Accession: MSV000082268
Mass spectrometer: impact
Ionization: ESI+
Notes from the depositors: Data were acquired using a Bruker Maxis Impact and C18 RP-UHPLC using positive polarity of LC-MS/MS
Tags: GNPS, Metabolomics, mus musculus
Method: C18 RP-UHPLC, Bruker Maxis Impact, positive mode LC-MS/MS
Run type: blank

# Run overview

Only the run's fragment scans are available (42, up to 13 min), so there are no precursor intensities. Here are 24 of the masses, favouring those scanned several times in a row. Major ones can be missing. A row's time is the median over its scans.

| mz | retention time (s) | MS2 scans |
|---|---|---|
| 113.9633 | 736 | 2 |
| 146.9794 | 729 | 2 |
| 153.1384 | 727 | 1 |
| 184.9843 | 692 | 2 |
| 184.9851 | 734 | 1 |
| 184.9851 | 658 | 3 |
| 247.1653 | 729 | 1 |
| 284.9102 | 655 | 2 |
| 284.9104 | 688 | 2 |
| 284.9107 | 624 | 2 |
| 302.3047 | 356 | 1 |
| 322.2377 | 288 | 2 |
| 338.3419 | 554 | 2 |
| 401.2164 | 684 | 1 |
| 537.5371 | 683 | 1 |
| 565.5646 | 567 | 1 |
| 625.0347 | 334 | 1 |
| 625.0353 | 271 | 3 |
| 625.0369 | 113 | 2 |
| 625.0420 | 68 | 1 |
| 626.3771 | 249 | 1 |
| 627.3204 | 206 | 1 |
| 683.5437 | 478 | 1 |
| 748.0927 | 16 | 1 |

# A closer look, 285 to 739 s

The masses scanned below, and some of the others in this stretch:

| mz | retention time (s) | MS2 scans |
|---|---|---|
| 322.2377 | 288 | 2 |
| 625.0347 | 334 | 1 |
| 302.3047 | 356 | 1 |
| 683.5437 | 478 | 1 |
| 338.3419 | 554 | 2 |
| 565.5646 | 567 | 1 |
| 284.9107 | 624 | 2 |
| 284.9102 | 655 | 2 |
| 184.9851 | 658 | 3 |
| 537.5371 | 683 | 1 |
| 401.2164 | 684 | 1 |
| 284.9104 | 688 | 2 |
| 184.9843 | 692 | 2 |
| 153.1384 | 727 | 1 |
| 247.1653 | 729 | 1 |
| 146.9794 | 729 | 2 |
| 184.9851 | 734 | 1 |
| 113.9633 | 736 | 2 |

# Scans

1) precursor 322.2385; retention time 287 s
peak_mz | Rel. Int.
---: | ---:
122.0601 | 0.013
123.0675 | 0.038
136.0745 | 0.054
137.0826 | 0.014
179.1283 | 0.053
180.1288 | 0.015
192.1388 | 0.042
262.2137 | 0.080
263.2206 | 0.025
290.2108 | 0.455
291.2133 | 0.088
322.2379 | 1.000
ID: [M+H]+ of C19H31NO3; a weak lead is methyl 12-(5-hydroxy-6-methyl-2-pyridinyl)dodecanoate, COC(=O)CCCCCCCCCCCc1ccc(O)c(C)n1 or something close to it.
Assigned peaks: 322.2379: C19H32NO3+ precursor | 290.2108: C18H28NO2+ (CH4O lost) | 192.1388: C12H18NO+ | 136.0745: C8H10NO+
Candidates for C19H31NO3 [M+H]+, with the chance of each: 0.27 methyl 12-(5-hydroxy-6-methyl-2-pyridinyl)dodecanoate, COC(=O)CCCCCCCCCCCc1ccc(O)c(C)n1 | 0.73 not listed

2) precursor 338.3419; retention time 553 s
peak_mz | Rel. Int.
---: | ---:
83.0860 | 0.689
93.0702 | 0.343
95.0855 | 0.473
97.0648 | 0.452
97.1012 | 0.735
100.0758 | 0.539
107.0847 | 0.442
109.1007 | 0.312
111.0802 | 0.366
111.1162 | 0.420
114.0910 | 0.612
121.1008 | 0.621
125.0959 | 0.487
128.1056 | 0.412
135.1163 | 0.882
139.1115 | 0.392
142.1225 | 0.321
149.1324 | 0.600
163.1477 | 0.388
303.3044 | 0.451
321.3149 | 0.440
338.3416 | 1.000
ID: Ion C22H44NO+, likely [M+H]+ of C22H43NO; structure open. Likely class: Fatty Acyls.
Assigned peaks: 338.3416: C22H44NO+ precursor | 321.3149: C22H41O+ (NH3 lost) | 303.3044: C22H39+ (H2O + NH3 lost) | 163.1477: C12H19+ | 149.1324: C11H17+ | 142.1225: C8H16NO+ | 139.1115: C9H15O+ | 135.1163: C10H15+ | 128.1056: C7H14NO+ | 125.0959: C8H13O+ | 121.1008: C9H13+ | 114.0910: C6H12NO+ | 111.1162: C8H15+ | 111.0802: C7H11O+ | 109.1007: C8H13+ | 107.0847: C8H11+ | 100.0758: C5H10NO+ | 97.1012: C7H13+ | 97.0648: C6H9O+ | 95.0855: C7H11+ | 93.0702: C7H9+ | 83.0860: C6H11+

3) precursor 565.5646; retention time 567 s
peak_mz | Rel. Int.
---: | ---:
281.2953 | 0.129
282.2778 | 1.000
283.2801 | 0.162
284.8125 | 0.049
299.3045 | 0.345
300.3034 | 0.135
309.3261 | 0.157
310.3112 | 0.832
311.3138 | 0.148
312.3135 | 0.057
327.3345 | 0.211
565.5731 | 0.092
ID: [M+H]+ of C36H72N2O2; probably N-[2-(hexadecanoylamino)ethyl]octadecanamide, CCCCCCCCCCCCCCCCCC(=O)NCCNC(=O)CCCCCCCCCCCCCCC or a near isomer. Likely class: Fatty Acyls.
Assigned peaks: 327.3345: C20H43N2O+ | 310.3112: C20H40NO+ | 309.3261: C20H41N2+ | 299.3045: C18H39N2O+ | 282.2778: C18H36NO+ | 281.2953: C18H37N2+

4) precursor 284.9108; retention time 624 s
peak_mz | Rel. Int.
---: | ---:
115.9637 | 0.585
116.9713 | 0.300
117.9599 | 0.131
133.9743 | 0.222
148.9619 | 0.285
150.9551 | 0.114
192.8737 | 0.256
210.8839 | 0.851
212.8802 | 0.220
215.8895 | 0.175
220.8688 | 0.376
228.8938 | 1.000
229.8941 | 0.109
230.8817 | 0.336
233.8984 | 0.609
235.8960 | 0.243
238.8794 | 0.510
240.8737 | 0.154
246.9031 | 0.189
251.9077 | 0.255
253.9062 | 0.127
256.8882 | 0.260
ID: Reads as inorganic or metal-containing ion.

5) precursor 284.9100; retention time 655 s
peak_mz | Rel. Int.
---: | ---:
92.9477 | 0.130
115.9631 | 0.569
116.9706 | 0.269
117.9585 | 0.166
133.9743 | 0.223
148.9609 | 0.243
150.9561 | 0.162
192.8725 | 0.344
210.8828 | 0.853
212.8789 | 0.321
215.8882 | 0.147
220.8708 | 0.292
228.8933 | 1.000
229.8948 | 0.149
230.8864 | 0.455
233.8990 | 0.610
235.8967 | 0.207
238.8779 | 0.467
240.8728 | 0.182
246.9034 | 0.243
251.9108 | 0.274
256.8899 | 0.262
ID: Reads as inorganic or metal-containing ion.

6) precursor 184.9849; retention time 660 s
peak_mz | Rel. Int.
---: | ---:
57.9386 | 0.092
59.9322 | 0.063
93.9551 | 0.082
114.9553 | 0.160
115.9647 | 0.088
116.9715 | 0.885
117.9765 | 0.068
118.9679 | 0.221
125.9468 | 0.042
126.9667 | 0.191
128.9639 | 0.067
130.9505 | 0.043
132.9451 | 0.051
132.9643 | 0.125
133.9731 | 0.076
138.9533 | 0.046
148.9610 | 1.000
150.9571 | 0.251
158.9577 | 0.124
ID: Reads as inorganic or metal-containing ion.

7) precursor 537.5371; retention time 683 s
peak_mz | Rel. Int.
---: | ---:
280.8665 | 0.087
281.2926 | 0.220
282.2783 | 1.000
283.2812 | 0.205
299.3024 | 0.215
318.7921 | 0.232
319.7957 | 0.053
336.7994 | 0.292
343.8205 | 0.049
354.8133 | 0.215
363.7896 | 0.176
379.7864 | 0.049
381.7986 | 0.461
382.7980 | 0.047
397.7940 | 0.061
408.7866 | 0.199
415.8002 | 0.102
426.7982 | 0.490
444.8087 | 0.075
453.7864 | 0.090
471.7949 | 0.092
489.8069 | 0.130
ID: [M+H]+ of C34H68N2O2; a weak lead is N-[2-(hexadecanoylamino)ethyl]hexadecanamide, CCCCCCCCCCCCCCCC(=O)NCCNC(=O)CCCCCCCCCCCCCCC or something close to it. Some main peaks are unassigned, so the spectrum may be mixed.

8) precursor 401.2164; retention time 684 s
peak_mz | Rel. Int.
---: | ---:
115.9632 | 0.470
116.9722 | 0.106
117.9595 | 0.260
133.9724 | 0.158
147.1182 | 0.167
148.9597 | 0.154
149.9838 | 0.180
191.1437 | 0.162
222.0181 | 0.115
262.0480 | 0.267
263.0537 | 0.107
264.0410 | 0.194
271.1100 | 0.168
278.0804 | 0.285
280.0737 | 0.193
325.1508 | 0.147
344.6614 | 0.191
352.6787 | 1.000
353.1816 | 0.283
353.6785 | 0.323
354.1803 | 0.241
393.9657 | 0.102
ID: Reads as metal adduct ion.

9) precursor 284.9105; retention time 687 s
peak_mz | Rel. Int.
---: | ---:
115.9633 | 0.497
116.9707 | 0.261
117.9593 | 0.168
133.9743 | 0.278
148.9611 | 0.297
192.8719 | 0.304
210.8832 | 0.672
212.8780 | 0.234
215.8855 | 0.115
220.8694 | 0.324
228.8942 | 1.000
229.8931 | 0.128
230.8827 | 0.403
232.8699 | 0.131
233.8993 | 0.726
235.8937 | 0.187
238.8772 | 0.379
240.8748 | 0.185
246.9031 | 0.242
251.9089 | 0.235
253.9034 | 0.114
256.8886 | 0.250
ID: Reads as inorganic or metal-containing ion.

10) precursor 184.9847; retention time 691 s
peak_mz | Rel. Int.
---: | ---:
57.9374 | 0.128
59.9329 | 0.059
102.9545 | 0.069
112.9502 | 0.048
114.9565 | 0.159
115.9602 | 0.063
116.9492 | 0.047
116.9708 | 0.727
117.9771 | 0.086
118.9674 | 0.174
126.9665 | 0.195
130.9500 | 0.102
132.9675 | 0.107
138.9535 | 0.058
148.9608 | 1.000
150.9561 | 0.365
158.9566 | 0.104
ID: Reads as inorganic or metal-containing ion.

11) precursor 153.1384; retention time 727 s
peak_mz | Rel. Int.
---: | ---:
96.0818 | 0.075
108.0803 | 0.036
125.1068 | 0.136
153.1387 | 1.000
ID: Composition C9H17N2+; not identified further. A better scan would help confirm this.
Assigned peaks: 153.1387: C9H17N2+ precursor | 125.1068: C7H13N2+ (C2H4 lost) | 108.0803: C7H10N+ (C2H7N lost) | 96.0818: C6H10N+ (C3H7N lost)

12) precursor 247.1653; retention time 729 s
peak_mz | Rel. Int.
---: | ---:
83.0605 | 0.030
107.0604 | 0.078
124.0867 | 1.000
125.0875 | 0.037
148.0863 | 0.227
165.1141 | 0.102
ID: Best ion formula, uncertain: C12H19N6+.
Assigned peaks: 165.1141: C8H13N4+ (C4H6N2 lost) | 148.0863: C8H10N3+ (C4H9N3 lost) | 124.0867: C6H10N3+ | 107.0604: C6H7N2+

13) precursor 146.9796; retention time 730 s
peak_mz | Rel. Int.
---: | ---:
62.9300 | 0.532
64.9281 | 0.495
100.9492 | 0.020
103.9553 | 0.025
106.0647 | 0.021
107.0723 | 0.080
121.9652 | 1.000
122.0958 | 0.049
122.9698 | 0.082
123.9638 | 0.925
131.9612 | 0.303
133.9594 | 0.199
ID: Reads as inorganic or metal-containing ion.

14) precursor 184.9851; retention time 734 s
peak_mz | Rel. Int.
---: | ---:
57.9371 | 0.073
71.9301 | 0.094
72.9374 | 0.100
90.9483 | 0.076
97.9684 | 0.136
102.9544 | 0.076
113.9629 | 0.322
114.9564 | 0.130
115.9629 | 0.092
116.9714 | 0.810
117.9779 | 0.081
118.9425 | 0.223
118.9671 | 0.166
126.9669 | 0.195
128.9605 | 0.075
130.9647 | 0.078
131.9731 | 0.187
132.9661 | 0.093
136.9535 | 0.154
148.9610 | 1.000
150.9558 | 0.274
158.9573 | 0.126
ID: Reads as inorganic or metal-containing ion.

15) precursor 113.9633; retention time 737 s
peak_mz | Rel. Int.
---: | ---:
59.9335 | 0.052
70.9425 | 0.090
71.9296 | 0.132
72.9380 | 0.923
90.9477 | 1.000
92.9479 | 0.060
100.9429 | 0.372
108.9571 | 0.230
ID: Reads as inorganic or metal-containing ion.

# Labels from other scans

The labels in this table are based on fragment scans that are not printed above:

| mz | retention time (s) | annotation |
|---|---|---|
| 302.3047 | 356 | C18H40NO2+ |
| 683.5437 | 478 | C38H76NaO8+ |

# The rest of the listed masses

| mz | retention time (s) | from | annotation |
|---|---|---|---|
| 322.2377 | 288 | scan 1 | tentatively methyl 12-(5-hydroxy-6-methyl-2-pyridinyl)dodecanoate or an isomer, C19H31NO3 [M+H]+ |
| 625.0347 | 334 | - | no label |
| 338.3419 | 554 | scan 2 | probably C22H43NO [M+H]+ |
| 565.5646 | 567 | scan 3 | likely N-[2-(hexadecanoylamino)ethyl]octadecanamide or an isomer, C36H72N2O2 [M+H]+, usually a lab contaminant |
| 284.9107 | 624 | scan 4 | probably an inorganic or metal-containing ion |
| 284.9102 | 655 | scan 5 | probably an inorganic or metal-containing ion |
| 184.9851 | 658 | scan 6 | probably an inorganic or metal-containing ion |
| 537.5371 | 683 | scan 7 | tentatively N-[2-(hexadecanoylamino)ethyl]hexadecanamide or an isomer, C34H68N2O2 [M+H]+ (the spectrum may be mixed), usually a lab contaminant |
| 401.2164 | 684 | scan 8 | probably a metal adduct ion |
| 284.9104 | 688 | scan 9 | probably an inorganic or metal-containing ion |
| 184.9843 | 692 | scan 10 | probably an inorganic or metal-containing ion |
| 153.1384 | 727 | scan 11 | probably C9H17N2+ |
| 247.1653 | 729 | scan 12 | tentatively C12H19N6+ |
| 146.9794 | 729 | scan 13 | probably an inorganic or metal-containing ion |
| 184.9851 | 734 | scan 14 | probably an inorganic or metal-containing ion |
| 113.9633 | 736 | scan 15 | probably an inorganic or metal-containing ion |